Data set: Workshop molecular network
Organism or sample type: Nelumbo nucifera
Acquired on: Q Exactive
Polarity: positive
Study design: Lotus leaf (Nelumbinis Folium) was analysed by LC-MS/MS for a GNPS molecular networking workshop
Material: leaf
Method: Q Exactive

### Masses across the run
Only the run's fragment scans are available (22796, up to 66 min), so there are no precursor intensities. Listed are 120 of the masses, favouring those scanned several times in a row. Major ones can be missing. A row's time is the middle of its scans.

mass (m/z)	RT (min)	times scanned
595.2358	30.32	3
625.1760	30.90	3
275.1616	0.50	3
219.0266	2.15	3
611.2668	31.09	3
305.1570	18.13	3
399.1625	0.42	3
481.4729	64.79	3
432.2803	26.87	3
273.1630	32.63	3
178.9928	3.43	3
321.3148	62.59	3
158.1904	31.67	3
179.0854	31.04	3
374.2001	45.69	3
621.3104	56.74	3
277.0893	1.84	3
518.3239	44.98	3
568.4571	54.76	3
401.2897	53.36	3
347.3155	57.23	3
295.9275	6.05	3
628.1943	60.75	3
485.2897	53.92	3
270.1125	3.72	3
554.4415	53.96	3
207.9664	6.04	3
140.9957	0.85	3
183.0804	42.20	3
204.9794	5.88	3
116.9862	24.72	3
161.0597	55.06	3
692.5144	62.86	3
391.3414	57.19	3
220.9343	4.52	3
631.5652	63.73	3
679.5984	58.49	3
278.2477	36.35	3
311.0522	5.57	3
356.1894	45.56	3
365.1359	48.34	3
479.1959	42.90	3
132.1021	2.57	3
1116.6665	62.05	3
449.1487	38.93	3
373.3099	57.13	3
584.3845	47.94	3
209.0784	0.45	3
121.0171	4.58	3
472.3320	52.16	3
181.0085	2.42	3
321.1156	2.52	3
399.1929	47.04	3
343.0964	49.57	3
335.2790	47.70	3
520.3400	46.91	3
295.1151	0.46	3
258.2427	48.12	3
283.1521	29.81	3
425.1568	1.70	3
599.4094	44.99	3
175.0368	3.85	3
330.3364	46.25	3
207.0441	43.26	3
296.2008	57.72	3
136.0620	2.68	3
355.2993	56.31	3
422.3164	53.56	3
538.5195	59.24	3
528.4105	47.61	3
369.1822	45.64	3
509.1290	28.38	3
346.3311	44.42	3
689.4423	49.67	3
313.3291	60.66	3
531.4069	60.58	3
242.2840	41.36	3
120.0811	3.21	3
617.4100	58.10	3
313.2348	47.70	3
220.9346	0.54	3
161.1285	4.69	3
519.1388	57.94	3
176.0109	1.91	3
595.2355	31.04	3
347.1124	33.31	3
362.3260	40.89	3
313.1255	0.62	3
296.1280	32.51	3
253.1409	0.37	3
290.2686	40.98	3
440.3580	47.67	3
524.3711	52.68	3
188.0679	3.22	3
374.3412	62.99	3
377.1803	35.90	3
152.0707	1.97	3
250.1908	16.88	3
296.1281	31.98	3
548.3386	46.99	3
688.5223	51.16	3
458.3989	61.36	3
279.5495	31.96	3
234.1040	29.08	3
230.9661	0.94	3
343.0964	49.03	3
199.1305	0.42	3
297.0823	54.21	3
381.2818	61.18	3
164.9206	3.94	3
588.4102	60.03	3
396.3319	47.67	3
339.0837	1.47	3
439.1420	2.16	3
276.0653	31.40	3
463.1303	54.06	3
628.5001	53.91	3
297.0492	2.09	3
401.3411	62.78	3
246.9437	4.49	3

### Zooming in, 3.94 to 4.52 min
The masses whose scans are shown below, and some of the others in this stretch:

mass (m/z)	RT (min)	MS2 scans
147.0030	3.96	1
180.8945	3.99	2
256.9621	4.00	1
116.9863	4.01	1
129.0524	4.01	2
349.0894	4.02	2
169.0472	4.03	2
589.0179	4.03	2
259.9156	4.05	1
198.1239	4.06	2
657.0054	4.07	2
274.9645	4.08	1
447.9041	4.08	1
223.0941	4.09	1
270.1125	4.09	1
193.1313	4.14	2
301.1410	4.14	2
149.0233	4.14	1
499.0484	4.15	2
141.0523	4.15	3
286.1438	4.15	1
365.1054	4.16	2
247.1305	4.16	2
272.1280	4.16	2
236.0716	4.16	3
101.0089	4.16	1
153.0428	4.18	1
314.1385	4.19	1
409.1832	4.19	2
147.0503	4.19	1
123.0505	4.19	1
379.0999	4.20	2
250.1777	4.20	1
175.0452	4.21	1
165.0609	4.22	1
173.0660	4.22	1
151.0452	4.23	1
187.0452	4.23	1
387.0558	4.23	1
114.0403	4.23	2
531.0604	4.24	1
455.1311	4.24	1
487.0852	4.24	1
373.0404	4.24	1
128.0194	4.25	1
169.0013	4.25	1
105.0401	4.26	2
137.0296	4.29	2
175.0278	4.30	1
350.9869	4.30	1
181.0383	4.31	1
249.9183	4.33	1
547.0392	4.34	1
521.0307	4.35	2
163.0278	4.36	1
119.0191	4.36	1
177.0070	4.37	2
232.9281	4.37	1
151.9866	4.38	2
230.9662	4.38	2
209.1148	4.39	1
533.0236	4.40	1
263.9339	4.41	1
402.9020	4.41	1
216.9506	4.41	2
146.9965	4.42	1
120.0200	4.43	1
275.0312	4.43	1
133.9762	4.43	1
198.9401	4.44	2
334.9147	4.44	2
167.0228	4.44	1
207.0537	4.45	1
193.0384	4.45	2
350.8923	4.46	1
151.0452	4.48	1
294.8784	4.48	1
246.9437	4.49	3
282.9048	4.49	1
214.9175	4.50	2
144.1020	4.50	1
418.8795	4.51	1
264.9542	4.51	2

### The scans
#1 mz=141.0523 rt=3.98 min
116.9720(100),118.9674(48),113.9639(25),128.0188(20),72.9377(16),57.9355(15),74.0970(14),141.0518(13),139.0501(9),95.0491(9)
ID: No annotation.

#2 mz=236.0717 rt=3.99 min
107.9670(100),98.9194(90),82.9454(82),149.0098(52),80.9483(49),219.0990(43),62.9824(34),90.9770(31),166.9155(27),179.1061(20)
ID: No annotation.

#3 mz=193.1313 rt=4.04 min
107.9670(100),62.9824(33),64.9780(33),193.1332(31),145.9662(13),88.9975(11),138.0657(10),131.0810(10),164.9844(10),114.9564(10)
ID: Unassigned.

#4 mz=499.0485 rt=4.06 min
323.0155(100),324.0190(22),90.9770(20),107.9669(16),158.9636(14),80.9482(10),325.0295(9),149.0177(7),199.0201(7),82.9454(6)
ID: Likely formula C21H16O13 ([M+Na]+, ion C21H16NaO13+).

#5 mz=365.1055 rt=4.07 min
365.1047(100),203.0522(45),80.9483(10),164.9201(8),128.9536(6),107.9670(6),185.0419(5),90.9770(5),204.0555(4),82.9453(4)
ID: Likely formula C12H22O11 ([M+Na]+, ion C12H22NaO11+). Likely class: Organooxygen compounds.
Peak assignments: m/z 185.0419 C6H10NaO5+; m/z 203.0522 C6H12NaO6+; m/z 365.1047 C12H22NaO11+ (precursor)

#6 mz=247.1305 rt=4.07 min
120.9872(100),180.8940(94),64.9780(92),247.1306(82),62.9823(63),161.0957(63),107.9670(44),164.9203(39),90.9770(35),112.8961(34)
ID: Tentative composition C13H20NaO3+. May be an in-source fragment. Much of the strong signal is not assigned to this ion.

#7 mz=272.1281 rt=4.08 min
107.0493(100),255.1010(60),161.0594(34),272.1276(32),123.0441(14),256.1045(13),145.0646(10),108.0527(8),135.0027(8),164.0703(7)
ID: Level 2: Higenamine | C16H17NO3 | [M+H]+ | Oc1ccc(CC2NCCc3cc(O)c(O)cc32)cc1 A positional isomer or stereoisomer could give the same spectrum. Class: Isoquinolines and derivatives.
Peak assignments: m/z 107.0493 C7H7O+ hydroxybenzyl; m/z 123.0441 C7H7O2+; m/z 145.0646 C10H9O+; m/z 161.0594 C10H9O2+; m/z 164.0703 C9H10NO2+; m/z 255.1010 C16H15O3+; m/z 272.1276 C16H18NO3+ (precursor)

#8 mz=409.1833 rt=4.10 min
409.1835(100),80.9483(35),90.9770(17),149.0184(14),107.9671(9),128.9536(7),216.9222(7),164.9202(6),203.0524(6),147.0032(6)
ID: Likely formula C19H30O8 ([M+Na]+, ion C19H30NaO8+).

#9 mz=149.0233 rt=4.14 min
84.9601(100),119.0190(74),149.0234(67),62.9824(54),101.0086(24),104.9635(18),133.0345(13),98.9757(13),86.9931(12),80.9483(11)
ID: Composition C8H5O3+; not identified further. May be an in-source fragment. Much of the strong signal is not assigned to this ion.

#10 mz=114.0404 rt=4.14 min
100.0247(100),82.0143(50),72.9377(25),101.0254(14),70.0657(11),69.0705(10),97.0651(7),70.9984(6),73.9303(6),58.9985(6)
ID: Reads as magnesium adduct ion (MgC3H8NO2+).

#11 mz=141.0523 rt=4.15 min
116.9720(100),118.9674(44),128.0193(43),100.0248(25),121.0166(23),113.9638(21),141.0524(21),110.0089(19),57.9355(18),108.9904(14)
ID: Unassigned.

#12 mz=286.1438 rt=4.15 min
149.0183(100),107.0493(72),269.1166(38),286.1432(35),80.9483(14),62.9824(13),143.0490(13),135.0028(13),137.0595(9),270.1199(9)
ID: Composition C17H20NO3+; not identified further.

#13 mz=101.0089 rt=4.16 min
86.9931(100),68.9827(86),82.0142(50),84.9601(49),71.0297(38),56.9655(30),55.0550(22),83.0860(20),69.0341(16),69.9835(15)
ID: Neutral losses: CH4O to 68.9827.

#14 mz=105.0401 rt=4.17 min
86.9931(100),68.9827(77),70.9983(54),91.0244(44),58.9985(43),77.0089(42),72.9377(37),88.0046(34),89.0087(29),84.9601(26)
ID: Neutral losses: C2H4 to 77.0089, C2H6O to 58.9985.

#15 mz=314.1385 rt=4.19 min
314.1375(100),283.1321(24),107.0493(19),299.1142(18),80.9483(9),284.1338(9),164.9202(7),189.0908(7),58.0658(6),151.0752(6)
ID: Likely formula C18H19NO4 ([M+H]+, ion C18H20NO4+).

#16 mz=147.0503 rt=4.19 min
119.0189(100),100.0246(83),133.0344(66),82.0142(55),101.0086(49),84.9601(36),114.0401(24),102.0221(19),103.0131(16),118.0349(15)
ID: Neutral losses: C2H4 to 119.0189, C2H6O to 101.0086.

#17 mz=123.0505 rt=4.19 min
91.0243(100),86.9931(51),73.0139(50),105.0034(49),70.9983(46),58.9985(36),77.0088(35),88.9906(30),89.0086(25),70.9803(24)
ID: Reads as magnesium adduct ion (MgC2H11O4+).

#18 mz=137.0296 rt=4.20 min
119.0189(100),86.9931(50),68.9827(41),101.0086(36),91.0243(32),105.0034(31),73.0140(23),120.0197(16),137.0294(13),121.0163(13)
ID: Reads as magnesium adduct ion (MgC2H9O5+).

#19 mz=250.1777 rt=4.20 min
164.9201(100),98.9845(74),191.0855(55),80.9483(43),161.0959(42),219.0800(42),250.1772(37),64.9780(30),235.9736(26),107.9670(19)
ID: Not annotated.

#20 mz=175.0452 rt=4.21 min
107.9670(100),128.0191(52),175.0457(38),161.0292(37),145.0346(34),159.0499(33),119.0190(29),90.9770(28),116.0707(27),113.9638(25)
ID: Neutral losses: CH2O to 145.0346.

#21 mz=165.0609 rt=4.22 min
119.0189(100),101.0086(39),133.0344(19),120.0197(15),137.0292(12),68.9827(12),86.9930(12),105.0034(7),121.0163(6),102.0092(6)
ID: Neutral losses: C2H4 to 137.0292, CH4O to 133.0344, C2H6O to 119.0189.

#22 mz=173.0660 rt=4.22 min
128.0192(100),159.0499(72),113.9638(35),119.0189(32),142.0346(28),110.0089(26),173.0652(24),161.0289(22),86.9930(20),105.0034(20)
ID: Neutral losses: C5H8 to 105.0034.

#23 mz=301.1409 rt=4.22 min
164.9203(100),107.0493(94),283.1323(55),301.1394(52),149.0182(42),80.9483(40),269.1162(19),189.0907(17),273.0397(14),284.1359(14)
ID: Neutral losses: CH4O to 269.1162. Fragments with one fitting formula: 107.0493 C7H7O+.

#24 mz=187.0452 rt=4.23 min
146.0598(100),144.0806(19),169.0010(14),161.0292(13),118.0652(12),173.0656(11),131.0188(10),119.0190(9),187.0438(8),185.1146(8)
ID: No annotation.

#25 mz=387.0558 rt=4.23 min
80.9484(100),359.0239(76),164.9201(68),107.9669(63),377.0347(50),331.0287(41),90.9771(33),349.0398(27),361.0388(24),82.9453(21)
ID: Unassigned.

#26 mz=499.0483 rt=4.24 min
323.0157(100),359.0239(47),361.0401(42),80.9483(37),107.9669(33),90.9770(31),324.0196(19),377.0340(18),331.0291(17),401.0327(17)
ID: Likely formula C21H16O13 ([M+Na]+, ion C21H16NaO13+).

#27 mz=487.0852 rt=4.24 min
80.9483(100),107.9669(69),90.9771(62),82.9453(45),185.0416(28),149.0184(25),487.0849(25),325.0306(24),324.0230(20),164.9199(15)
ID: Reads as inorganic or metal-containing ion.

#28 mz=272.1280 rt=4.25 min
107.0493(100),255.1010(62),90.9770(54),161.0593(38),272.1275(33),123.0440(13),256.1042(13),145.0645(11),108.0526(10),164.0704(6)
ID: Composition C16H18NO3+; not identified further. Likely class: Isoquinolines and derivatives.
Peak assignments: m/z 107.0493 C7H7O+; m/z 123.0440 C7H7O2+; m/z 145.0645 C10H9O+; m/z 161.0593 C10H9O2+; m/z 164.0704 C9H10NO2+; m/z 255.1010 C16H15O3+; m/z 272.1275 C16H18NO3+ (precursor)

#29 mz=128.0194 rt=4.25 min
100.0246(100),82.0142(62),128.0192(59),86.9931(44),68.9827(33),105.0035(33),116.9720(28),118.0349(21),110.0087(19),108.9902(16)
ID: Reads as magnesium adduct ion (MgC3H6NO3+).

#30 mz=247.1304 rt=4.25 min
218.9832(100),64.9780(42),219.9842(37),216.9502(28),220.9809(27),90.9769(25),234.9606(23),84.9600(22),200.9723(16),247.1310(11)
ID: Tentative composition C13H20NaO3+. May be an in-source fragment. Much of the strong signal is not assigned to this ion.

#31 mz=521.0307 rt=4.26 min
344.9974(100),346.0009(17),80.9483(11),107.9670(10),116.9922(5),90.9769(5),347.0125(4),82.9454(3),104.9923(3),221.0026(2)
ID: Unassigned.

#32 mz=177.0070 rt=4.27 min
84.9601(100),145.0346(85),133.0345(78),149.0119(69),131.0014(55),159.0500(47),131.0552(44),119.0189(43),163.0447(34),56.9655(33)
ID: Neutral losses: CO to 149.0119, CH2O2 to 131.0014.

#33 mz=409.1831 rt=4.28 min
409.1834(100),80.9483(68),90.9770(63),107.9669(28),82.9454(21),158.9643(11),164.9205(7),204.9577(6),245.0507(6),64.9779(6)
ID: Likely formula C19H30O8 ([M+Na]+, ion C19H30NaO8+). Much of the strong signal is not assigned to this ion.

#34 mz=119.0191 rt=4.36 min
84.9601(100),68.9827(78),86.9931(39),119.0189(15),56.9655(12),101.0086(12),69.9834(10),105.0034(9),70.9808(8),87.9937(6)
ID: Reads as magnesium adduct ion (MgC2H7O4+).

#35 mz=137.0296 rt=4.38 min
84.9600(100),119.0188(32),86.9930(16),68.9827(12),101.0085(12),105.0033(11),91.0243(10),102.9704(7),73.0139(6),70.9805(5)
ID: Neutral losses: H2O to 119.0188, CH4O to 105.0033, 2 H2O to 101.0085, CH2O2 to 91.0243.

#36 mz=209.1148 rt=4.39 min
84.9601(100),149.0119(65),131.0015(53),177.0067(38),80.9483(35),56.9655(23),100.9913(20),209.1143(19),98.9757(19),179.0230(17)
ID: Tentative composition C10H18NaO3+. This spectrum alone may not be enough to confirm it. Much of the strong signal is not assigned to this ion.

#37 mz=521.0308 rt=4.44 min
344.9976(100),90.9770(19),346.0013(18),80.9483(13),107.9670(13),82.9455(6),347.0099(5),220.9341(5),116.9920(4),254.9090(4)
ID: Formula candidates: C17H23NaO11PS2+ 0.10.

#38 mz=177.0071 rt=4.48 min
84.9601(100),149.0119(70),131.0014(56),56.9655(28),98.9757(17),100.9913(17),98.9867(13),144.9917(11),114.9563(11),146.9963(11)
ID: Neutral losses: CO to 149.0119, CH2O to 146.9963, CH2O2 to 131.0014.

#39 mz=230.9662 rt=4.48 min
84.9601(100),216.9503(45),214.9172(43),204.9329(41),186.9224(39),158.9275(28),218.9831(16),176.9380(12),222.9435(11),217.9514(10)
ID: Reads as inorganic or metal-containing ion.

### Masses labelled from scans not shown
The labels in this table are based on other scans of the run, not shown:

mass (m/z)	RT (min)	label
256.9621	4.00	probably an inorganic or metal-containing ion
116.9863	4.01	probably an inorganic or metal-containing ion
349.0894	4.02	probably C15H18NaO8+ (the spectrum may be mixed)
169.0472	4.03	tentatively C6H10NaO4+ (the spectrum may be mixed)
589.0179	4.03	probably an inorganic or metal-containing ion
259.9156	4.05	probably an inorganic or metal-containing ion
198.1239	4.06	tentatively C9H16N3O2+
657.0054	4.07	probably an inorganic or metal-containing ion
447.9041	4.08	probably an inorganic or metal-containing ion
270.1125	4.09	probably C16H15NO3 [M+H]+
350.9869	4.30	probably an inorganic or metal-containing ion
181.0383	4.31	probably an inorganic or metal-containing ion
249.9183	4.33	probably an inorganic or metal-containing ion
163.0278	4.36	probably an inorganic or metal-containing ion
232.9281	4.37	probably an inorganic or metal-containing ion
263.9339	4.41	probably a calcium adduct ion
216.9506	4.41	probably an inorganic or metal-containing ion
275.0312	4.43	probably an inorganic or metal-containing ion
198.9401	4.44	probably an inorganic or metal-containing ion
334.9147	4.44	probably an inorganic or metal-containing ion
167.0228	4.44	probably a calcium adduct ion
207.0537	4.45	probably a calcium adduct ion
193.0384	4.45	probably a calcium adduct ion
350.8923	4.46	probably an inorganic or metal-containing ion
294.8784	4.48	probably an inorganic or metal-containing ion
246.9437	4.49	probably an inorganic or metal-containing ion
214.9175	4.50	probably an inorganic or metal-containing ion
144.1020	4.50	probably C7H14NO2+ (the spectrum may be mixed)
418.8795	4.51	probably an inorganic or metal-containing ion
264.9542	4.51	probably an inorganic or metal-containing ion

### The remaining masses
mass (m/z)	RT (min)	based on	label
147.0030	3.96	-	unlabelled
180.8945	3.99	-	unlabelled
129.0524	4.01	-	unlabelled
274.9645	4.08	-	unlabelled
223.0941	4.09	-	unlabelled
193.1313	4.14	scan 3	unlabelled
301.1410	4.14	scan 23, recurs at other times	unlabelled (perhaps background, or a peak's tail)
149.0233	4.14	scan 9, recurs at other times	probably C8H5O3+ (the spectrum may be mixed) (perhaps background, or a peak's tail)
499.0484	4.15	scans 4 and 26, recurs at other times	probably C21H16O13 [M+Na]+ (perhaps background, or a peak's tail)
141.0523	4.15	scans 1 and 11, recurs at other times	unlabelled (perhaps background, or a peak's tail)
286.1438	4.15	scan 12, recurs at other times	probably C17H20NO3+ (perhaps background, or a peak's tail)
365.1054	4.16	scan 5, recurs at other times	probably C12H22O11 [M+Na]+ (perhaps background, or a peak's tail)
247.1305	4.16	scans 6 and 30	tentatively C13H20NaO3+ (the spectrum may be mixed)
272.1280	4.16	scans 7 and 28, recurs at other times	putatively Higenamine, C16H17NO3 [M+H]+ (perhaps background, or a peak's tail)
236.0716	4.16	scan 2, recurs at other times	unlabelled (perhaps background, or a peak's tail)
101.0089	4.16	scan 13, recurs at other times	unlabelled (perhaps background, or a peak's tail)
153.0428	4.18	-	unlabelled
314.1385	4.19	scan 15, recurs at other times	probably C18H19NO4 [M+H]+ (perhaps background, or a peak's tail)
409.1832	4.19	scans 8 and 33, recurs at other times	probably C19H30O8 [M+Na]+ (perhaps background, or a peak's tail)
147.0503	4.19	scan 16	unlabelled
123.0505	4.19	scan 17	probably a magnesium adduct ion
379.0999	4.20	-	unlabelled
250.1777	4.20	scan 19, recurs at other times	unlabelled (perhaps background, or a peak's tail)
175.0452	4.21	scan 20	unlabelled
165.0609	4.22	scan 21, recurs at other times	unlabelled (perhaps background, or a peak's tail)
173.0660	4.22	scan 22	unlabelled
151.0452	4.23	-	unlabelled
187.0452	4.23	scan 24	unlabelled
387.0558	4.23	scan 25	unlabelled
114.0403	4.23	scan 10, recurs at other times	probably a magnesium adduct ion (perhaps background, or a peak's tail)
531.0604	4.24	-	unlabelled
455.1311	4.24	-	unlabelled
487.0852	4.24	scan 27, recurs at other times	probably an inorganic or metal-containing ion (perhaps background, or a peak's tail)
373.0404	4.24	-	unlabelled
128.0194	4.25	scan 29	probably a magnesium adduct ion
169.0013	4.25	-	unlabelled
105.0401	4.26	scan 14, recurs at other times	unlabelled (perhaps background, or a peak's tail)
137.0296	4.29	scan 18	probably a magnesium adduct ion
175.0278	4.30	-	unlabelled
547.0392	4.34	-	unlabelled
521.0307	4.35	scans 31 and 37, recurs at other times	unlabelled (perhaps background, or a peak's tail)
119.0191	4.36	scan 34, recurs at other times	probably a magnesium adduct ion (perhaps background, or a peak's tail)
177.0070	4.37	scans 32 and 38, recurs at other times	unlabelled (perhaps background, or a peak's tail)
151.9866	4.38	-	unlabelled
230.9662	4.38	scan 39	probably an inorganic or metal-containing ion
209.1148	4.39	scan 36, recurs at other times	tentatively C10H18NaO3+ (the spectrum may be mixed) (perhaps background, or a peak's tail)
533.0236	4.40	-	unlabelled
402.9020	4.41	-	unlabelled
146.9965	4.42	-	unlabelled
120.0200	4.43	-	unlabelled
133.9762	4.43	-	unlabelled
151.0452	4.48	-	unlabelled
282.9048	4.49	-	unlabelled